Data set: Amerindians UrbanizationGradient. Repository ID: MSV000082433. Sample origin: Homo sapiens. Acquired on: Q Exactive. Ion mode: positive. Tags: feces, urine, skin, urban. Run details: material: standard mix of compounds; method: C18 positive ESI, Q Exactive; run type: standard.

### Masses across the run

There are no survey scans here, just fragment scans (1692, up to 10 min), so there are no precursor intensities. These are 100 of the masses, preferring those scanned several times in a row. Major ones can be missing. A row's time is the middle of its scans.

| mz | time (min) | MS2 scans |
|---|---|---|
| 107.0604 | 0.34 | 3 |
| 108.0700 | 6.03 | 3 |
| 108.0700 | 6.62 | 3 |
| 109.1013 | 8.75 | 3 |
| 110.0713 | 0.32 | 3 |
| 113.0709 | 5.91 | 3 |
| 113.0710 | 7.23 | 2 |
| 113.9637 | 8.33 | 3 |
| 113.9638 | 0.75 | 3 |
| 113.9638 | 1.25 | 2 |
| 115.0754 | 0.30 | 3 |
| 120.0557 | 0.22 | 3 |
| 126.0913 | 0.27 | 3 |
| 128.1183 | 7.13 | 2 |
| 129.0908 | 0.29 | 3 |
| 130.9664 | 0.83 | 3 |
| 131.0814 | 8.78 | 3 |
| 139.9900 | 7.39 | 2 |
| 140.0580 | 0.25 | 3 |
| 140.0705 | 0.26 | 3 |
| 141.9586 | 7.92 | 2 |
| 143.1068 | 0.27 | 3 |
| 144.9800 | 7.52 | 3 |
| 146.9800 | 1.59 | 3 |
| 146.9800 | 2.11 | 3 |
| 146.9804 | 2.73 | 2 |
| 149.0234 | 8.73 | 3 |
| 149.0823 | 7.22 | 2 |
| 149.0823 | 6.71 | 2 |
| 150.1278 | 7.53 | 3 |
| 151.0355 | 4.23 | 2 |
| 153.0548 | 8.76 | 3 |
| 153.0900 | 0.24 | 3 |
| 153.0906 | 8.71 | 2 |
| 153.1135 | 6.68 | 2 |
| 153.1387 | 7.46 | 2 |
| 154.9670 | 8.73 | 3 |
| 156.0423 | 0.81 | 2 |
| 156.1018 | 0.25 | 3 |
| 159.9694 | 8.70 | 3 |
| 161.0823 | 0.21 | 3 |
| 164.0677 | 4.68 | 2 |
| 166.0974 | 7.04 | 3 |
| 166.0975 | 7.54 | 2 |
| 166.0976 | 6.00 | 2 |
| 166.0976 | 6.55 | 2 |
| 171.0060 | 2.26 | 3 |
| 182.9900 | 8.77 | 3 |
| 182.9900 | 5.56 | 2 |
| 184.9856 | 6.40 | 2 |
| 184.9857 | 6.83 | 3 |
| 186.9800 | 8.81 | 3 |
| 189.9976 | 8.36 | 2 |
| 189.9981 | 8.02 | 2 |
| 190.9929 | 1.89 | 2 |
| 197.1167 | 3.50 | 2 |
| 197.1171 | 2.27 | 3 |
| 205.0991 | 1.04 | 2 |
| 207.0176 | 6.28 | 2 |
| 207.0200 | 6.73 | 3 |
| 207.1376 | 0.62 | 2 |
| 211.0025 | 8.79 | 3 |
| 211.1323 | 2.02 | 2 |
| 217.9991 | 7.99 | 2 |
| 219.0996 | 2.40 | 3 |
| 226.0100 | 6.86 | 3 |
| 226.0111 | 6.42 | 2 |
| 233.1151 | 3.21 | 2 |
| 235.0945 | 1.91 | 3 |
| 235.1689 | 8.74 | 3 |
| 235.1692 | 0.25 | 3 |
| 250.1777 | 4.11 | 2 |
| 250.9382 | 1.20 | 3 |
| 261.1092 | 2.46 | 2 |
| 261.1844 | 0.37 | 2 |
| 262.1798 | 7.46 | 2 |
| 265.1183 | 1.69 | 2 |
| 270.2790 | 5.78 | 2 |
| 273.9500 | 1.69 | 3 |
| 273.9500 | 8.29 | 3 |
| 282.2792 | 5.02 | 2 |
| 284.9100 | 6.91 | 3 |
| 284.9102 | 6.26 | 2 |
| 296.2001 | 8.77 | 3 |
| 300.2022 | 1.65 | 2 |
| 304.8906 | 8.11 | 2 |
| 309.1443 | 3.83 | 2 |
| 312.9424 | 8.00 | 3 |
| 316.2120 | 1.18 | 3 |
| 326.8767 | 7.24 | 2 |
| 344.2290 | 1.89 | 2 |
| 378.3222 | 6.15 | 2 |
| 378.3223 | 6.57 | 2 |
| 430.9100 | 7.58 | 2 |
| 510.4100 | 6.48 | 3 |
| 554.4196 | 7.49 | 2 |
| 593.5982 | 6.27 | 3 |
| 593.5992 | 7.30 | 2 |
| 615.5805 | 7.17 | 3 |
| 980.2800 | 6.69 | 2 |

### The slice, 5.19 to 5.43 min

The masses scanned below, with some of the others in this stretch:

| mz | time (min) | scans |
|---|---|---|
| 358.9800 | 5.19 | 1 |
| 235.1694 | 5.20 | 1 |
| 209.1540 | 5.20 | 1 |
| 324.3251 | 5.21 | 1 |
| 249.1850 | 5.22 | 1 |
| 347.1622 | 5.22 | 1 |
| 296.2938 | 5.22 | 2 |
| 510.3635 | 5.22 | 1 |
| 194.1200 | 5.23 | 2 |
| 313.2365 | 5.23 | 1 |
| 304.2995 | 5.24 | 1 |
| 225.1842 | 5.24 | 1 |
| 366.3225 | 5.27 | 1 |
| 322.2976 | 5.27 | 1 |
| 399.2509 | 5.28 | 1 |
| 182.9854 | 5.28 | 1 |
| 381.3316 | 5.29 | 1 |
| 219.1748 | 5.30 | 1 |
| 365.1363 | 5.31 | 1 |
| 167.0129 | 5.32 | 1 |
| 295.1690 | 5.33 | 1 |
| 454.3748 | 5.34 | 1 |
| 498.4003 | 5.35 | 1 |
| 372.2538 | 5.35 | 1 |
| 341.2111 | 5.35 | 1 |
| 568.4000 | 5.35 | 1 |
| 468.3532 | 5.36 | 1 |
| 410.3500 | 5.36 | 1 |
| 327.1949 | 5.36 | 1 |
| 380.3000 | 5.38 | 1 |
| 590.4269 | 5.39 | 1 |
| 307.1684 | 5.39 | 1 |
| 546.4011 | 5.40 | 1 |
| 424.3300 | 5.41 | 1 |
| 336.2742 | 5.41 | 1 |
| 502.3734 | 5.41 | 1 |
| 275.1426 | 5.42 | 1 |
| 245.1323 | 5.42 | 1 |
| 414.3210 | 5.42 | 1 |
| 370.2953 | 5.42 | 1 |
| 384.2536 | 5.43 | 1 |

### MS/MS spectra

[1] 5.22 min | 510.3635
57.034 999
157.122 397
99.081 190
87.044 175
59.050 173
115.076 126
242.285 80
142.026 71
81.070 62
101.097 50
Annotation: Tentative composition C25H52NO9+.
Peak formulas, by exact mass:
- 57.034 C3H5O+
- 59.050 C3H7O+
- 81.070 C6H9+
- 87.044 C4H7O2+
- 99.081 C6H11O+
- 101.097 C6H13O+
- 115.076 C6H11O2+
- 157.122 C9H17O2+
- 242.285 C16H36N+

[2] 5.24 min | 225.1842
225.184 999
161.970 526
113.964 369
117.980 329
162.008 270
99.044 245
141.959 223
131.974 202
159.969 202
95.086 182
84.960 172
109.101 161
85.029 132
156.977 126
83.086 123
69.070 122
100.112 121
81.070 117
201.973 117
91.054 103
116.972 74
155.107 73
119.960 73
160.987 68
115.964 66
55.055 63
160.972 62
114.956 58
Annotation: Composition C14H25O2+; not identified further. This scan alone may not settle the call. Much of the strong signal is not assigned to this ion.

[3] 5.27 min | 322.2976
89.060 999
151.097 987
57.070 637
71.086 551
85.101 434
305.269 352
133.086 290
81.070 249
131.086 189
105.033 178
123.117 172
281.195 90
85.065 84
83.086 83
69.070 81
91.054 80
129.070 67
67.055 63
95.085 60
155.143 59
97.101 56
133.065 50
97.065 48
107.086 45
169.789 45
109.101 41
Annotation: Low-mass fragments fit 97.101 C7H13+, 95.085 C7H11+, 91.054 C7H7+, 89.060 C4H9O2+, 85.101 C6H13+, 85.065 C5H9O+, 83.086 C6H11+, 81.070 C6H9+, 71.086 C5H11+, 69.070 C5H9+, 67.055 C5H7+, 57.070 C4H9+.

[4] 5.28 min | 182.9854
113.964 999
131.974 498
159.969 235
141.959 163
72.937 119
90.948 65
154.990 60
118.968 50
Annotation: Reads as inorganic or metal-containing ion.

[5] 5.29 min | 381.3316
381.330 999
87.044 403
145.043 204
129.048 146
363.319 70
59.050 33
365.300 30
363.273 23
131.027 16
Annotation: Low-mass fragments fit 87.044 C4H7O2+, 59.050 C3H7O+.

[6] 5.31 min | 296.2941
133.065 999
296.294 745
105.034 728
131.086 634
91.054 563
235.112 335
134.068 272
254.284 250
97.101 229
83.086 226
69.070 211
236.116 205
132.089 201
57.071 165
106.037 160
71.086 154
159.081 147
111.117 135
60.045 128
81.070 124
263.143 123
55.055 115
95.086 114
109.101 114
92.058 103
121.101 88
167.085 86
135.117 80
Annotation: Tentative composition C19H38NO+. This scan alone may not settle the call.

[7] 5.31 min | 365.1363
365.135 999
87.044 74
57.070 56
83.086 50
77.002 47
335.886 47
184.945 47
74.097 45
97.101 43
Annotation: Tentative composition C20H22NaO5+. This scan alone may not settle the call.
Peak formulas, by exact mass:
- 57.070 C4H9+
- 83.086 C6H11+
- 87.044 C4H7O2+
- 97.101 C7H13+
- 365.135 precursor

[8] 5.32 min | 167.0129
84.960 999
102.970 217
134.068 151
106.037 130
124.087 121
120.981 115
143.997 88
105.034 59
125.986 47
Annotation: Probably not a sample metabolite as such: calcium adduct ion, CaC5H7N2O2+. This scan alone may not settle the call.

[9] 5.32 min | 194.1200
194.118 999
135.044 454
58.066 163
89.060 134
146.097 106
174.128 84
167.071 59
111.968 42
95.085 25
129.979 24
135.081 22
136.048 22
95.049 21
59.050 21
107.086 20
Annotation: Low-mass fragments fit 89.060 C4H9O2+, 58.066 C3H8N+.

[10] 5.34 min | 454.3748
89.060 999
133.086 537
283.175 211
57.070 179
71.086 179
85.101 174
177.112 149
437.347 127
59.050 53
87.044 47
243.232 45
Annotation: [M+NH4]+ of C23H48O7; a weak lead is CCCCCCCCCCCOCCOCCOCCOCCOCCOCCO or something close to it.
Peak formulas, by exact mass:
- 57.070 C4H9+
- 59.050 C3H7O+
- 71.086 C5H11+
- 85.101 C6H13+
- 87.044 C4H7O2+
- 89.060 C4H9O2+
- 133.086 C6H13O3+
- 177.112 C8H17O4+
- 243.232 C15H31O2+
- 283.175 C12H27O7+
- 437.347 C23H49O7+ loss of NH3

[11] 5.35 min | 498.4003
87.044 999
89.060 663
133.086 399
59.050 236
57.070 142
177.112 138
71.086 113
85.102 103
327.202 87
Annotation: [M+NH4]+ of C25H52O8; a weak lead is CCCCCCCCCCCOCCOCCOCCOCCOCCOCCOCCO or something close to it.
Peak formulas, by exact mass:
- 57.070 C4H9+
- 59.050 C3H7O+
- 71.086 C5H11+
- 85.102 C6H13+
- 87.044 C4H7O2+
- 89.060 C4H9O2+
- 133.086 C6H13O3+
- 177.112 C8H17O4+
- 327.202 C14H31O8+

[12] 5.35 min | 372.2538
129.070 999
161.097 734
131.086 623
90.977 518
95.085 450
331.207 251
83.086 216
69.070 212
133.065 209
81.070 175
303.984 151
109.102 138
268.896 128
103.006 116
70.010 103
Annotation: C23H34NO3+; most likely C23H30O3 as [M+NH4]+. No structure assigned.
Peak formulas, by exact mass:
- 69.070 C5H9+
- 81.070 C6H9+
- 83.086 C6H11+
- 95.085 C7H11+
- 109.102 C8H13+
- 129.070 C10H9+
- 131.086 C10H11+
- 133.065 C9H9O+
- 161.097 C11H13O+

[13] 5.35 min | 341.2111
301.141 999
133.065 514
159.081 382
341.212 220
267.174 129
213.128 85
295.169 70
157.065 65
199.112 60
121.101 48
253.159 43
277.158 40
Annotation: Tentative composition C22H29O3+.
Peak formulas, by exact mass:
- 121.101 C9H13+
- 133.065 C9H9O+
- 157.065 C11H9O+
- 159.081 C11H11O+
- 199.112 C14H15O+
- 213.128 C15H17O+
- 253.159 C18H21O+ loss of C4H8O2
- 267.174 C19H23O+ loss of C3H6O2
- 295.169 C20H23O2+ loss of C2H6O
- 341.212 precursor
Possible structures (probability):
- CCOC(=O)C=C1CCC2C3CCc4cc(O)ccc4C3CCC12C as [M+H]+ 0.10
- CC12CCC3c4ccc(O)cc4CCC3C1CCC21CCCC(=O)O1 as [M+H]+ 0.07
- CCOC(=O)CC1(O)CCC2C3CCc4cc(O)ccc4C3CCC21C as [M+H-H2O]+ 0.07
- CCOC(=O)CC1CC2C3CCc4cc(O)ccc4C3CCC2(C)C1O as [M+H-H2O]+ 0.03
- something else 0.73

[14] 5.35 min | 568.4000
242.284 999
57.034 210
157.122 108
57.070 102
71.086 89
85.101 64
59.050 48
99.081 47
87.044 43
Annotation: Tentative formulas, best first: C35H54NO5+ 0.88. Under C35H54NO5+: assigned ions: 242.284 C16H36N+, 157.122 C9H17O2+, 99.081 C6H11O+, 87.044 C4H7O2+, 85.101 C6H13+, 71.086 C5H11+, 59.050 C3H7O+, 57.070 C4H9+, 57.034 C3H5O+.

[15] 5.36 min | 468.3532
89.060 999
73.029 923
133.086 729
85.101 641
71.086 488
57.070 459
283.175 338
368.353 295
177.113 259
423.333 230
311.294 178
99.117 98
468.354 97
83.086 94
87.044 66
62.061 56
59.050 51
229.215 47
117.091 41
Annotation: C23H50NO8+; most likely C23H46O8 as [M+NH4]+. No structure assigned.
Peak formulas, by exact mass:
- 57.070 C4H9+
- 59.050 C3H7O+
- 71.086 C5H11+
- 73.029 C3H5O2+
- 83.086 C6H11+
- 85.101 C6H13+
- 87.044 C4H7O2+
- 89.060 C4H9O2+
- 99.117 C7H15+
- 117.091 C6H13O2+
- 133.086 C6H13O3+
- 177.113 C8H17O4+
- 283.175 C12H27O7+
- 311.294 C20H39O2+
- 423.333 C22H47O7+ loss of CH3NO
- 468.354 precursor
Possible structures for C23H46O8 [M+NH4]+ (probability):
- CCCCCCCCCCOCCOCCOCCOCCOCCOCCOC=O (in silico) 0.19
- something else 0.81

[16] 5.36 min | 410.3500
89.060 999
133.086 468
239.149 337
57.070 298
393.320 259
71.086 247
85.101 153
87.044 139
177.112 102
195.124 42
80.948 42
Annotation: [M+NH4]+ of C21H44O6; a weak lead is 2-[2-[2-[2-(2-undecoxyethoxy)ethoxy]ethoxy]ethoxy]ethanol, CCCCCCCCCCCOCCOCCOCCOCCOCCO or something close to it.
Peak formulas, by exact mass:
- 57.070 C4H9+
- 71.086 C5H11+
- 85.101 C6H13+
- 87.044 C4H7O2+
- 239.149 C10H23O6+
- 393.320 C21H45O6+ loss of NH3

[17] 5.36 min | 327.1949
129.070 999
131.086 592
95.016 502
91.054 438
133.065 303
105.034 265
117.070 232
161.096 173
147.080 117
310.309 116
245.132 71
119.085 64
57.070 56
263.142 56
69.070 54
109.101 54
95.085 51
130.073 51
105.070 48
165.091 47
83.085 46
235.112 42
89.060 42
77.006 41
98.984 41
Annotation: Tentative composition C21H27O3+. This scan alone may not settle the call.
Peak formulas, by exact mass:
- 57.070 C4H9+
- 69.070 C5H9+
- 83.085 C6H11+
- 91.054 C7H7+
- 95.085 C7H11+
- 105.034 C7H5O+
- 105.070 C8H9+
- 109.101 C8H13+
- 117.070 C9H9+
- 119.085 C9H11+
- 129.070 C10H9+
- 131.086 C10H11+
- 133.065 C9H9O+
- 147.080 C10H11O+
- 161.096 C11H13O+
- 165.091 C10H13O2+
- 245.132 C19H17+
- 263.142 C19H19O+
Possible structures for C21H26O3 [M+H]+ (probability):
- Moxestrol, C#CC1(O)CCC2C3CCc4cc(O)ccc4C3C(OC)CC21C 0.27
- something else 0.73

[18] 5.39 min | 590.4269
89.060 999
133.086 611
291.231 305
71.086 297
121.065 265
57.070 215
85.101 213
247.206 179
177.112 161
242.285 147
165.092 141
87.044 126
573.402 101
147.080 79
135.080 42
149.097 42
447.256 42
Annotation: [M+NH4]+ of C31H56O9; a weak lead is CCCCCCCCCc1ccc(OCCOCCOCCOCCOCCOCCOCCOCCO)cc1 or something close to it.
Peak formulas, by exact mass:
- 57.070 C4H9+
- 71.086 C5H11+
- 85.101 C6H13+
- 87.044 C4H7O2+
- 121.065 C8H9O+
- 135.080 C9H11O+
- 147.080 C10H11O+
- 149.097 C10H13O+
- 165.092 C10H13O2+
- 242.285 C16H36N+
- 247.206 C17H27O+
- 573.402 C31H57O9+ loss of NH3
Possible structures for C31H56O9 [M+NH4]+ (probability):
- CCCCCCCCCc1ccc(OCCOCCOCCOCCOCCOCCOCCOCCO)cc1 0.42
- CCCCCCC(C)(C)c1ccc(OCCOCCOCCOCCOCCOCCOCCOCCO)cc1 0.07
- CCC(C)CCC(CC)c1ccc(OCCOCCOCCOCCOCCOCCOCCOCCO)cc1 0.03
- something else 0.48

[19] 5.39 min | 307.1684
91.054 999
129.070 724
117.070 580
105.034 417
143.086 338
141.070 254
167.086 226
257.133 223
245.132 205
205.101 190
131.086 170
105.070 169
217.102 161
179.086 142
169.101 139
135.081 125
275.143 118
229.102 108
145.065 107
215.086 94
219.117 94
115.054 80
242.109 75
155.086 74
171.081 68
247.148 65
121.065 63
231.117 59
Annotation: C21H23O2+; most likely C21H22O2 as [M+H]+. No structure assigned.
Peak formulas, by exact mass:
- 91.054 C7H7+
- 105.034 C7H5O+
- 105.070 C8H9+
- 115.054 C9H7+
- 117.070 C9H9+
- 121.065 C8H9O+
- 129.070 C10H9+
- 131.086 C10H11+
- 135.081 C9H11O+
- 141.070 C11H9+
- 143.086 C11H11+
- 145.065 C10H9O+
- 155.086 C12H11+
- 167.086 C13H11+
- 169.101 C13H13+
- 171.081 C12H11O+
- 179.086 C14H11+
- 205.101 C16H13+
- 217.102 C17H13+ loss of C4H10O2
- 219.117 C17H15+ loss of C4H8O2
- 229.102 C18H13+
- 231.117 C18H15+ loss of C3H8O2
- 245.132 C19H17+ loss of C2H6O2
- 247.148 C19H19+ loss of C2H4O2
- 257.133 C20H17+
- 275.143 C20H19O+ loss of CH4O

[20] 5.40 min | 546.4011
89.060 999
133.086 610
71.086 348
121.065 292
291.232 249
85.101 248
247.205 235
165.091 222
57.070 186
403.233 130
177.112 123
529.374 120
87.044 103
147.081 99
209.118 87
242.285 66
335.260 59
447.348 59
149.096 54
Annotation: [M+NH4]+ of C29H52O8; a weak lead is CCCCCCCCCc1ccc(OCCOCCOCCOCCOCCOCCOCCO)cc1 or something close to it.
Peak formulas, by exact mass:
- 57.070 C4H9+
- 71.086 C5H11+
- 85.101 C6H13+
- 87.044 C4H7O2+
- 121.065 C8H9O+
- 147.081 C10H11O+
- 149.096 C10H13O+
- 165.091 C10H13O2+
- 209.118 C12H17O3+
- 242.285 C16H36N+
- 247.205 C17H27O+
- 291.232 C19H31O2+
- 403.233 C20H35O8+
- 447.348 C28H47O4+
- 529.374 C29H53O8+ loss of NH3
Possible structures for C29H52O8 [M+NH4]+ (probability):
- CCCCCCCCCc1ccc(OCCOCCOCCOCCOCCOCCOCCO)cc1 0.22
- CCCCCCC(C)(C)c1ccc(OCCOCCOCCOCCOCCOCCOCCO)cc1 0.18
- something else 0.60

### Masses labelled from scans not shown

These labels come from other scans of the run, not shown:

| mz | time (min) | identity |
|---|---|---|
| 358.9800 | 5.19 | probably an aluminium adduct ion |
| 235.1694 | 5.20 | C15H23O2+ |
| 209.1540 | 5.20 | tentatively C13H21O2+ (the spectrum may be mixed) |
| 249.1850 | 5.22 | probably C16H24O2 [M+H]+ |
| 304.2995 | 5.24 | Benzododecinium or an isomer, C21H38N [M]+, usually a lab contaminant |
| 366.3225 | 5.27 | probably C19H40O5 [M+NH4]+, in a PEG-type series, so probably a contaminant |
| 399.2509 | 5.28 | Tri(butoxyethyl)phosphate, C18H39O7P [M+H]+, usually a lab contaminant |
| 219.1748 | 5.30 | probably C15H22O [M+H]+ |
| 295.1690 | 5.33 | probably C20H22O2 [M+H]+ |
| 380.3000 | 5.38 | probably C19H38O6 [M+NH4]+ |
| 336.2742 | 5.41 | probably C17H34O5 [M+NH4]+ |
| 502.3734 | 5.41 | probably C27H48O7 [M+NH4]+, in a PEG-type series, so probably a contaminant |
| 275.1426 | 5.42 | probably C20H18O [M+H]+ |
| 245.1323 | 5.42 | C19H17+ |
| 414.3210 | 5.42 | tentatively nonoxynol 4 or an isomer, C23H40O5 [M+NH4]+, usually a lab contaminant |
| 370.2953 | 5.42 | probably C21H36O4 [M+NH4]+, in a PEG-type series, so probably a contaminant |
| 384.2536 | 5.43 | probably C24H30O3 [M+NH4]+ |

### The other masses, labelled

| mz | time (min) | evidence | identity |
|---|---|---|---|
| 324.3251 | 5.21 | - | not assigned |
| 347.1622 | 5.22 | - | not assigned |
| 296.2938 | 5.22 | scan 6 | tentatively C19H38NO+ |
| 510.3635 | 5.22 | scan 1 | tentatively C25H52NO9+ |
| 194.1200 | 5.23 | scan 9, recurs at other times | not assigned (perhaps background, or a peak's tail) |
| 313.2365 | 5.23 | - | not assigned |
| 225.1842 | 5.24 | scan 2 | probably C14H25O2+ (the spectrum may be mixed) |
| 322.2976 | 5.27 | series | probably a PEG-type polymer or detergent, one of a series 44.026 Da apart in neutral mass |
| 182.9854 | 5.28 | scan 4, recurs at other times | probably an inorganic or metal-containing ion (perhaps background, or a peak's tail) |
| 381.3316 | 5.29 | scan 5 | not assigned |
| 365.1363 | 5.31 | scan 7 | tentatively C20H22NaO5+ |
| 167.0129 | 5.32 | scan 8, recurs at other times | probably a calcium adduct ion (perhaps background, or a peak's tail) |
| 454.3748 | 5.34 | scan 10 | tentatively CCCCCCCCCCCOCCOCCOCCOCCOCCOCCO or an isomer, C23H48O7 [M+NH4]+, usually a lab contaminant |
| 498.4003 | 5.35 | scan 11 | tentatively CCCCCCCCCCCOCCOCCOCCOCCOCCOCCOCCO or an isomer, C25H52O8 [M+NH4]+, usually a lab contaminant |
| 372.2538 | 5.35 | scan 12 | probably C23H30O3 [M+NH4]+ |
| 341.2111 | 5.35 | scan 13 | tentatively C22H29O3+ |
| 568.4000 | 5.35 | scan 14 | not assigned |
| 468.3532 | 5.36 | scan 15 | probably C23H46O8 [M+NH4]+ |
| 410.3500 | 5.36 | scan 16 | tentatively 2-[2-[2-[2-(2-undecoxyethoxy)ethoxy]ethoxy]ethoxy]ethanol or an isomer, C21H44O6 [M+NH4]+, usually a lab contaminant |
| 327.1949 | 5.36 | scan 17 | tentatively C21H27O3+ |
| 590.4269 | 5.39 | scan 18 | tentatively CCCCCCCCCc1ccc(OCCOCCOCCOCCOCCOCCOCCOCCO)cc1 or an isomer, C31H56O9 [M+NH4]+, usually a lab contaminant |
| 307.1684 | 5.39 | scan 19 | probably C21H22O2 [M+H]+ |
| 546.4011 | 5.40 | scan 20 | tentatively CCCCCCCCCc1ccc(OCCOCCOCCOCCOCCOCCOCCO)cc1 or an isomer, C29H52O8 [M+NH4]+, usually a lab contaminant |
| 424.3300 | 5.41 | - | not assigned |